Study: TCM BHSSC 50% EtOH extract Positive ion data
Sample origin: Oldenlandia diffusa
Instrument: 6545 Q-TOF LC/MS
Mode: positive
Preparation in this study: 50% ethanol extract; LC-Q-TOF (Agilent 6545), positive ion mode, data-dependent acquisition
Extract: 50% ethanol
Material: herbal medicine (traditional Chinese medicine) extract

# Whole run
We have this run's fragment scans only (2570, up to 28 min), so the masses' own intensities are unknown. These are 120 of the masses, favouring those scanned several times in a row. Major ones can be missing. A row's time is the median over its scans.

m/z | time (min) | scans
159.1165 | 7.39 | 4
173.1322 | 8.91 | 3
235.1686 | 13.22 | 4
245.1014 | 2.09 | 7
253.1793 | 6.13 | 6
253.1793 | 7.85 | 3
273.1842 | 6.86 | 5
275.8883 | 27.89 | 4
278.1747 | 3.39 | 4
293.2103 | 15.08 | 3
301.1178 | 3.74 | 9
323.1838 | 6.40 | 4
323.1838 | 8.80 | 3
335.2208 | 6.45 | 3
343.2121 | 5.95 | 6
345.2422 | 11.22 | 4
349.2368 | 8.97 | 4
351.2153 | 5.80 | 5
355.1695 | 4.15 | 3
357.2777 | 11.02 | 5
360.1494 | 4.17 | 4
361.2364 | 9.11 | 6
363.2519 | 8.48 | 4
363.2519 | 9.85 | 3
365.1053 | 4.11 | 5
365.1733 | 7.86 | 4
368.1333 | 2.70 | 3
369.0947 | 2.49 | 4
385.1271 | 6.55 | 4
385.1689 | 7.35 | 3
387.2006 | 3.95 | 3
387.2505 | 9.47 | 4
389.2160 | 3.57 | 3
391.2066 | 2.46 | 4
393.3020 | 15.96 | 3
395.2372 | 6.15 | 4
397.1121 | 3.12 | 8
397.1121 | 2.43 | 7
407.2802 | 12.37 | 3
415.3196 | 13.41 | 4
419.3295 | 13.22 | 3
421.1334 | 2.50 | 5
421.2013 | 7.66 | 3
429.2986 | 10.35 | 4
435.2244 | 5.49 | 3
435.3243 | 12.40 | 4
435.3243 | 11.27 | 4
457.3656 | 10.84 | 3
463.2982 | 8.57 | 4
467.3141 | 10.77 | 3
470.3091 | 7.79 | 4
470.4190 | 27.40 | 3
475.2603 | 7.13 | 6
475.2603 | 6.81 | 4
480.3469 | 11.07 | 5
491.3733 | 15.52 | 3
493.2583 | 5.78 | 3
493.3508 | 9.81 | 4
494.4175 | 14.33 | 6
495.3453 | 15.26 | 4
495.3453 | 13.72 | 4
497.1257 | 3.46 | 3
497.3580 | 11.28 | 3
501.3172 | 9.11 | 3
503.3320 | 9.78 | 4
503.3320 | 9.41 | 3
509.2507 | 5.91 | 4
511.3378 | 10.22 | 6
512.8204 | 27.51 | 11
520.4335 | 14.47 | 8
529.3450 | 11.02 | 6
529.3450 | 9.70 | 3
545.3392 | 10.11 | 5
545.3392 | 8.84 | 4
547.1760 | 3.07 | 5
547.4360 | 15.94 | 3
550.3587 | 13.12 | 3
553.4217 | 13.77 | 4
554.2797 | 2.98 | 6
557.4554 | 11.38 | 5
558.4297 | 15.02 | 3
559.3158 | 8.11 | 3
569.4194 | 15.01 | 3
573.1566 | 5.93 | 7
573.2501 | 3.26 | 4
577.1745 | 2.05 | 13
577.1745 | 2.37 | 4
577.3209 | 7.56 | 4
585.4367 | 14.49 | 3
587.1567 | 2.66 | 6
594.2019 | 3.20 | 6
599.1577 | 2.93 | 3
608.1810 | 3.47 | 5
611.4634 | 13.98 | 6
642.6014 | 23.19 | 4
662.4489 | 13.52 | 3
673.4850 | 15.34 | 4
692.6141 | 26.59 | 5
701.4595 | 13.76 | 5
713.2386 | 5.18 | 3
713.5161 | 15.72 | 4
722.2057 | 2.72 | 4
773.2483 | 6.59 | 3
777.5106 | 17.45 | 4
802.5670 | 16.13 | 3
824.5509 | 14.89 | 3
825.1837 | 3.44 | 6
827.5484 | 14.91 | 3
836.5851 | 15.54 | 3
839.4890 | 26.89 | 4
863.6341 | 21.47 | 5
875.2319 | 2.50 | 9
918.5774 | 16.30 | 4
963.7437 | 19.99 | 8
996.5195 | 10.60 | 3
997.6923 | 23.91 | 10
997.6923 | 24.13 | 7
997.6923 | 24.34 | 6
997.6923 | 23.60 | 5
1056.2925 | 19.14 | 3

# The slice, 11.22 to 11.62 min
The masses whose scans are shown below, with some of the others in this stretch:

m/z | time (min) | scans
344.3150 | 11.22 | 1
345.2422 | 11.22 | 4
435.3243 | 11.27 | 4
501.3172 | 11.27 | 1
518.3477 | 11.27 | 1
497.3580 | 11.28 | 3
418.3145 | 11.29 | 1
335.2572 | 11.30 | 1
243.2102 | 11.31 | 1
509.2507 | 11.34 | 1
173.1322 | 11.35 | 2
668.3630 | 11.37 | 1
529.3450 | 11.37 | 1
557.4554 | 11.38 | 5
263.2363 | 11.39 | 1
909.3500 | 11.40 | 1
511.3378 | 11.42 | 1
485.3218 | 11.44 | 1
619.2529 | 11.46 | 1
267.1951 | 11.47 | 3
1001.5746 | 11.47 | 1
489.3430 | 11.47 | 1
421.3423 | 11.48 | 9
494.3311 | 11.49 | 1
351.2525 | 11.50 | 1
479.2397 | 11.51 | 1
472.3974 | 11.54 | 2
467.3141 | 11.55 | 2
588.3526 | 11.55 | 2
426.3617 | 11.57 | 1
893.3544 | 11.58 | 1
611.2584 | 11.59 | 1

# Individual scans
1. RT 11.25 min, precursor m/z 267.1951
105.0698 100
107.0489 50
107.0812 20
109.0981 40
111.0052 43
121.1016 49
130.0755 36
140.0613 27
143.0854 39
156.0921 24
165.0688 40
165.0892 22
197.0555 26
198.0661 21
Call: Best ion formula, uncertain: C16H27O3+. This ion alone may not settle the call. Some main peaks are unassigned, so the spectrum may be mixed.

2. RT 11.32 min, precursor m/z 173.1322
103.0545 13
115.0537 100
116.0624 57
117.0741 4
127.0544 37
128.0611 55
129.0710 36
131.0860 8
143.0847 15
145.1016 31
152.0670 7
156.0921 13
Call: Best ion formula, uncertain: C13H17+. (p = 0.80).
Peak formulas, by exact mass: 145.1016 = C11H13+ | 143.0847 = C11H11+ | 131.0860 = C10H11+ | 115.0537 = C9H7+ | 103.0545 = C8H7+

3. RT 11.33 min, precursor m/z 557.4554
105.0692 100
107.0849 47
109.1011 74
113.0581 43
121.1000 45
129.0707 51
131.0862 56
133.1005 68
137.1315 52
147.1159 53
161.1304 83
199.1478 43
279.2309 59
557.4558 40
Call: Best ion formula, uncertain: C36H61O4+. (p = 0.59).
Peak formulas, by exact mass: 557.4558 = C36H61O4+ (precursor) | 279.2309 = C18H31O2+ | 199.1478 = C15H19+ | 147.1159 = C11H15+ | 137.1315 = C10H17+ | 133.1005 = C10H13+ | 131.0862 = C10H11+ | 129.0707 = C10H9+ | 121.1000 = C9H13+ | 113.0581 = C6H9O2+ | 109.1011 = C8H13+ | 107.0849 = C8H11+ | 105.0692 = C8H9+

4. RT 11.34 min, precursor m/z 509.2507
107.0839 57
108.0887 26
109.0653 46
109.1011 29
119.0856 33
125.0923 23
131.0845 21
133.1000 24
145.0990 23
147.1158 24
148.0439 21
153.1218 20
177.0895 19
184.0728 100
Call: Fragments with one fitting formula: 119.0856 C9H11+, 109.1011 C8H13+, 109.0653 C7H9O+.

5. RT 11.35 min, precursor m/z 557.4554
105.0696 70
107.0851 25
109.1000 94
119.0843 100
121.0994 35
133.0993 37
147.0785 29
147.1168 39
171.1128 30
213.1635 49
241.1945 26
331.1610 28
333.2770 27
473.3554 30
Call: Best ion formula, uncertain: C36H61O4+. (p = 0.59).
Peak formulas, by exact mass: 333.2770 = C22H37O2+ | 241.1945 = C18H25+ | 213.1635 = C16H21+ | 147.1168 = C11H15+ | 147.0785 = C10H11O+ | 133.0993 = C10H13+ | 121.0994 = C9H13+ | 119.0843 = C9H11+ | 109.1000 = C8H13+ | 107.0851 = C8H11+ | 105.0696 = C8H9+

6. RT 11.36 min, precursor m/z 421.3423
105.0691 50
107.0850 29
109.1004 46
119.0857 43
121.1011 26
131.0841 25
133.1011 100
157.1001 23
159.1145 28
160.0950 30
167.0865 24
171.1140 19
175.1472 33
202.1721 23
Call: Tentative formulas, best first: C25H45N2O3+, score 0.50. Fragments with one fitting formula: 133.1011 C10H13+, 121.1011 C9H13+, 119.0857 C9H11+, 107.0850 C8H11+.

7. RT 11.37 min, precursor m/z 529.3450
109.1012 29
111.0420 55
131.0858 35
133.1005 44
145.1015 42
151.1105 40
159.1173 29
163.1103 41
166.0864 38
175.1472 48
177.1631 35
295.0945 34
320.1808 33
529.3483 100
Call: Fragments with one fitting formula: 159.1173 C12H15+, 145.1015 C11H13+, 133.1005 C10H13+, 131.0858 C10H11+, 109.1012 C8H13+.

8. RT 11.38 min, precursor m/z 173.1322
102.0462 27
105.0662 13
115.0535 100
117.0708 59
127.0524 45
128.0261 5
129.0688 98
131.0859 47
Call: The ion is C13H17+. (p = 0.93).
Peak formulas, by exact mass: 131.0859 = C10H11+ | 129.0688 = C10H9+ | 117.0708 = C9H9+ | 115.0535 = C9H7+

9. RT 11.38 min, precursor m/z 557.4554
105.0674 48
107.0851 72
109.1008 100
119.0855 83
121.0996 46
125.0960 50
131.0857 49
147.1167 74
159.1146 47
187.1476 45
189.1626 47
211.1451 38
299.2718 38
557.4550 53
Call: Best ion formula, uncertain: C36H61O4+. (p = 0.57).
Peak formulas, by exact mass: 557.4550 = C36H61O4+ (precursor) | 299.2718 = C22H35+ | 189.1626 = C14H21+ | 187.1476 = C14H19+ | 147.1167 = C11H15+ | 131.0857 = C10H11+ | 125.0960 = C8H13O+ | 121.0996 = C9H13+ | 119.0855 = C9H11+ | 109.1008 = C8H13+ | 107.0851 = C8H11+

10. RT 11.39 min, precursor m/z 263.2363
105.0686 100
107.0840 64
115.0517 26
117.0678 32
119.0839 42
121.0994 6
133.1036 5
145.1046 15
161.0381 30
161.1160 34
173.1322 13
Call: Best ion formula, uncertain: C18H31O+. (p = 0.65).
Peak formulas, by exact mass: 121.0994 = C9H13+ | 119.0839 = C9H11+ | 107.0840 = C8H11+ | 105.0686 = C8H9+

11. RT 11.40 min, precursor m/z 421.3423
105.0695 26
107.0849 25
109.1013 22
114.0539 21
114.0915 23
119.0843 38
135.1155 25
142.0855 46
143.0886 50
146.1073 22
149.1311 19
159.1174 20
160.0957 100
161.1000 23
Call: Fragments with one fitting formula: 159.1174 C12H15+, 109.1013 C8H13+, 107.0849 C8H11+, 105.0695 C8H9+.

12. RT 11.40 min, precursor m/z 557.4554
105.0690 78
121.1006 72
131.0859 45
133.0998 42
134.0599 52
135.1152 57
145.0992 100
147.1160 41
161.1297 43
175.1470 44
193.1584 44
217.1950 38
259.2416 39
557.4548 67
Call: Fragments with one fitting formula: 131.0859 C10H11+, 121.1006 C9H13+.

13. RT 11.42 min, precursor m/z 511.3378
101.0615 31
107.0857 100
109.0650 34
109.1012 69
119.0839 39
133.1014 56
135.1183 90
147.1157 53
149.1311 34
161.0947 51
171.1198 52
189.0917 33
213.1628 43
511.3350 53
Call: Fragments with one fitting formula: 133.1014 C10H13+, 109.1012 C8H13+, 107.0857 C8H11+.

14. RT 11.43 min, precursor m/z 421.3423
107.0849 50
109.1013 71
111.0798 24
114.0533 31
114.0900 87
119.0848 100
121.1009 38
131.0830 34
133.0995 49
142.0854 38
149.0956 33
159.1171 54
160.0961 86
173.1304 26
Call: Tentative formulas, best first: C25H45N2O3+, score 0.59. The first would be C25H44N2O3 as [M+H]+. If C25H45N2O3+: peaks explained: 173.1304 C13H17+, 160.0961 C7H14NO3+, 159.1171 C12H15+, 149.0956 C10H13O+, 142.0854 C7H12NO2+, 133.0995 C10H13+, 121.1009 C9H13+, 119.0848 C9H11+, 114.0900 C6H12NO+, 114.0533 C5H8NO2+, 111.0798 C7H11O+, 109.1013 C8H13+, 107.0849 C8H11+.

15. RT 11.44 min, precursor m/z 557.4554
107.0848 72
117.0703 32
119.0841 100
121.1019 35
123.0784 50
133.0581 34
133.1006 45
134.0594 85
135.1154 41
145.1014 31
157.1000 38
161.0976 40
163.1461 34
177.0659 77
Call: Fragments with one fitting formula: 145.1014 C11H13+, 133.1006 C10H13+, 121.1019 C9H13+, 117.0703 C9H9+.

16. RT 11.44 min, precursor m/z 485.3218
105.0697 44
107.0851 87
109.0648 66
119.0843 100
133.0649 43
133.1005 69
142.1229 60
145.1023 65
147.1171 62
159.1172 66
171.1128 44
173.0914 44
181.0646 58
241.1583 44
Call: Fragments with one fitting formula: 159.1172 C12H15+, 147.1171 C11H15+, 133.1005 C10H13+, 107.0851 C8H11+, 105.0697 C8H9+.

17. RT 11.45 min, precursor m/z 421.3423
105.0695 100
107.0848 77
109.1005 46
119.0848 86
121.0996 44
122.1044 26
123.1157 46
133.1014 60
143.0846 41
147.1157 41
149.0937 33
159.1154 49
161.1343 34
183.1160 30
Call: Fragments with one fitting formula: 133.1014 C10H13+, 105.0695 C8H9+.

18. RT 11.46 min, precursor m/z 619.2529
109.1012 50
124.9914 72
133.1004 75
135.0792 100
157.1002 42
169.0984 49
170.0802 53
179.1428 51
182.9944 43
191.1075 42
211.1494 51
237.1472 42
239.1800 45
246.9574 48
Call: Best ion formula, uncertain: C27H48KO11S+. This ion alone may not settle the call. (p = 0.53).
Peak formulas, by exact mass: 237.1472 = C14H21O3+ | 211.1494 = C13H23S+ | 191.1075 = C12H15O2+ | 182.9944 = C4H7O6S+ | 179.1428 = C12H19O+ | 169.0984 = C8H18KO+ | 157.1002 = C12H13+ | 135.0792 = C9H11O+ | 133.1004 = C10H13+ | 109.1012 = C8H13+

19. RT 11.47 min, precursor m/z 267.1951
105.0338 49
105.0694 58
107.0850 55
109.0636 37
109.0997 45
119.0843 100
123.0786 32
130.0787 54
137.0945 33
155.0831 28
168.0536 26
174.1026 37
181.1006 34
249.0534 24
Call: Best ion formula, uncertain: C16H27O3+. (p = 0.85).
Ranked candidates for C16H26O3 [M+H]+: COC(=O)C=C(C)CCC=C(C)CCC1OC1(C)C 19% | CC(=O)OCC1C(=O)CCC2C(C)(C)CCCC12C 4% | methyl 5-hexyl-3,3-dimethyl-6-oxocyclohexene-1-carboxylate, CCCCCCC1CC(C)(C)C=C(C(=O)OC)C1=O 3% | other 74%
Peak formulas, by exact mass: 137.0945 = C9H13O+ | 123.0786 = C8H11O+ | 119.0843 = C9H11+ | 109.0997 = C8H13+ | 109.0636 = C7H9O+ | 107.0850 = C8H11+ | 105.0694 = C8H9+ | 105.0338 = C7H5O+

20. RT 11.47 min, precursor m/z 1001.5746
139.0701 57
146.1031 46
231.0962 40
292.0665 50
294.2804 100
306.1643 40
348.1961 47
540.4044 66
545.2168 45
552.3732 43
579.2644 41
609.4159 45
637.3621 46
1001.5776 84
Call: No annotation.

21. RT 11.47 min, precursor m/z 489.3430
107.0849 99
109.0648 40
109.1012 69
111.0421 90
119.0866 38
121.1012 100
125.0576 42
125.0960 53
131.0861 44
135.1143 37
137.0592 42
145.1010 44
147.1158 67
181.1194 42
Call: Fragments with one fitting formula: 145.1010 C11H13+, 131.0861 C10H11+, 121.1012 C9H13+, 109.1012 C8H13+, 107.0849 C8H11+.

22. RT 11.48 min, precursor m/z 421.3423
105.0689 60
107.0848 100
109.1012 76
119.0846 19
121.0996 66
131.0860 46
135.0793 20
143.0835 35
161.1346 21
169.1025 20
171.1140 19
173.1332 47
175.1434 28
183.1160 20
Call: Tentative formulas, best first: C25H45N2O3+, score 0.48. Fragments with one fitting formula: 131.0860 C10H11+, 109.1012 C8H13+.

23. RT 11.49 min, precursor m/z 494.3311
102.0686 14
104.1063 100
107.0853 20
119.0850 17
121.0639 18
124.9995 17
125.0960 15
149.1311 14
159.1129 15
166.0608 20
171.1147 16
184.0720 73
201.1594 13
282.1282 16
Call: Fragments with one fitting formula: 119.0850 C9H11+, 107.0853 C8H11+, 104.1063 C5H14NO+.

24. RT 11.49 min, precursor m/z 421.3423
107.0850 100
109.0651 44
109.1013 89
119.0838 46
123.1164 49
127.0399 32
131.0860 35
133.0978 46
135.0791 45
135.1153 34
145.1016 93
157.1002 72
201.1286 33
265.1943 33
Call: Tentative formulas, best first: C25H45N2O3+, score 0.60. The first would be C25H44N2O3 as [M+H]+. If C25H45N2O3+: assigned product ions: 157.1002 C12H13+, 145.1016 C11H13+, 135.1153 C10H15+, 135.0791 C9H11O+, 133.0978 C5H13N2O2+, 131.0860 C10H11+, 127.0399 C6H7O3+, 123.1164 C9H15+, 119.0838 C9H11+, 109.1013 C8H13+, 109.0651 C7H9O+, 107.0850 C8H11+.

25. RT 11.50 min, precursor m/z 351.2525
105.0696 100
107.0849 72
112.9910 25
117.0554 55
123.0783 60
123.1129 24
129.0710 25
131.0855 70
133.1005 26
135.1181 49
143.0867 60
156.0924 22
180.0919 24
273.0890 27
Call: Likely formula C21H34O4 ([M+H]+, ion C21H35O4+). (p = 0.93). Likely class: Steroids and steroid derivatives.
Ranked candidates for C21H34O4 [M+H]+: Pregnanetriolone, CC(O)C1(O)CCC2C3CCC4CC(O)CCC4(C)C3C(=O)CC21C 47% | Tetrahydrodeoxycortisol, CC12CCC(O)CC1CCC1C2CCC2(C)C1CCC2(O)C(=O)CO 7% | other 46%
Peak formulas, by exact mass: 133.1005 = C10H13+ | 131.0855 = C10H11+ | 117.0554 = C5H9O3+ | 107.0849 = C8H11+ | 105.0696 = C8H9+

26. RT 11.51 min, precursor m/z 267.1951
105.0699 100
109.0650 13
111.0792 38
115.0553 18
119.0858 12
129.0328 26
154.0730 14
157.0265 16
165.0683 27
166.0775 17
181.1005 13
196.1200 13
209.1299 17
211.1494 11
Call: Best ion formula, uncertain: C16H27O3+. This scan alone may not settle the call.

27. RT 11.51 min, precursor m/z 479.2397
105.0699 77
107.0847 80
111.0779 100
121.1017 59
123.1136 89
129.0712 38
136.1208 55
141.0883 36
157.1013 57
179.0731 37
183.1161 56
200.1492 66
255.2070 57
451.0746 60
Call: Best ion formula, uncertain: C24H40KO7+. This ion alone may not settle the call. Some main peaks are unassigned, so the spectrum may be mixed.

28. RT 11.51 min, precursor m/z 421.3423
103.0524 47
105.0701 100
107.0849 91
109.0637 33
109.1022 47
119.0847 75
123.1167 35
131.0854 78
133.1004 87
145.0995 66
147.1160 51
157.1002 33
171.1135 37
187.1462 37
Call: Tentative formulas, best first: C25H45N2O3+, score 0.58. The first would be C25H44N2O3 as [M+H]+. If C25H45N2O3+: assigned ions: 187.1462 C14H19+, 171.1135 C8H15N2O2+, 157.1002 C12H13+, 147.1160 C11H15+, 145.0995 C11H13+, 133.1004 C10H13+, 131.0854 C10H11+, 123.1167 C9H15+, 119.0847 C9H11+, 109.0637 C7H9O+, 107.0849 C8H11+, 105.0701 C8H9+.

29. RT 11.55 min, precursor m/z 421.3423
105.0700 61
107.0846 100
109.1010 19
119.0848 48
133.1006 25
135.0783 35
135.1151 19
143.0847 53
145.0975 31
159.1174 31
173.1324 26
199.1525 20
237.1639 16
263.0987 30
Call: Tentative formulas, best first: C25H45N2O3+, score 0.52. The first would be C25H44N2O3 as [M+H]+. If C25H45N2O3+: fragment formulas: 173.1324 C13H17+, 159.1174 C12H15+, 145.0975 C6H13N2O2+, 143.0847 C11H11+, 135.1151 C10H15+, 133.1006 C10H13+, 119.0848 C9H11+, 109.1010 C8H13+, 107.0846 C8H11+, 105.0700 C8H9+.

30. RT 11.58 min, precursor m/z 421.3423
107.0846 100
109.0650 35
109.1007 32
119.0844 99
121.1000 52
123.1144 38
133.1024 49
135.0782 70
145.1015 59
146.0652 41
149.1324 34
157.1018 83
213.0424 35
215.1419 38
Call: Fragments with one fitting formula: 149.1324 C11H17+, 145.1015 C11H13+, 109.1007 C8H13+.

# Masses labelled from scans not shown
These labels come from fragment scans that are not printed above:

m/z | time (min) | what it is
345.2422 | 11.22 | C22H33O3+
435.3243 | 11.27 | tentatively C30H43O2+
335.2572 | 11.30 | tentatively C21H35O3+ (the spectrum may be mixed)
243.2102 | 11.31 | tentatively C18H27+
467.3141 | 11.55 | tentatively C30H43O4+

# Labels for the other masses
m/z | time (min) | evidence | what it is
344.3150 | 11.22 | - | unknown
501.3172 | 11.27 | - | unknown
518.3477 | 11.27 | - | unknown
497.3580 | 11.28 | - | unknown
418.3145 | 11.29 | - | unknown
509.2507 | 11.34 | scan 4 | unknown
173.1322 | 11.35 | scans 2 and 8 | tentatively C13H17+
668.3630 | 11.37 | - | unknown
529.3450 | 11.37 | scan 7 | unknown
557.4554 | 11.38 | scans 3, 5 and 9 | tentatively C36H61O4+
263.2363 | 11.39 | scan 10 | tentatively C18H31O+
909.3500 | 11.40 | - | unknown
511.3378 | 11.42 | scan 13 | unknown
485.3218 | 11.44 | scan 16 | unknown
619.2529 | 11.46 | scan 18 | tentatively C27H48KO11S+
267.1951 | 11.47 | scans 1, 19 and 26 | tentatively C16H27O3+ (the spectrum may be mixed)
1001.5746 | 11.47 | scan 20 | unknown
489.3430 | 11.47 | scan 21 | unknown
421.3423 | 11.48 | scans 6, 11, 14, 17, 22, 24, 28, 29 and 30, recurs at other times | unknown (perhaps background, or a peak's tail)
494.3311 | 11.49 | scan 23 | unknown
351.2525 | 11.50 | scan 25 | probably C21H34O4 [M+H]+
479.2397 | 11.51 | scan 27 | tentatively C24H40KO7+ (the spectrum may be mixed)
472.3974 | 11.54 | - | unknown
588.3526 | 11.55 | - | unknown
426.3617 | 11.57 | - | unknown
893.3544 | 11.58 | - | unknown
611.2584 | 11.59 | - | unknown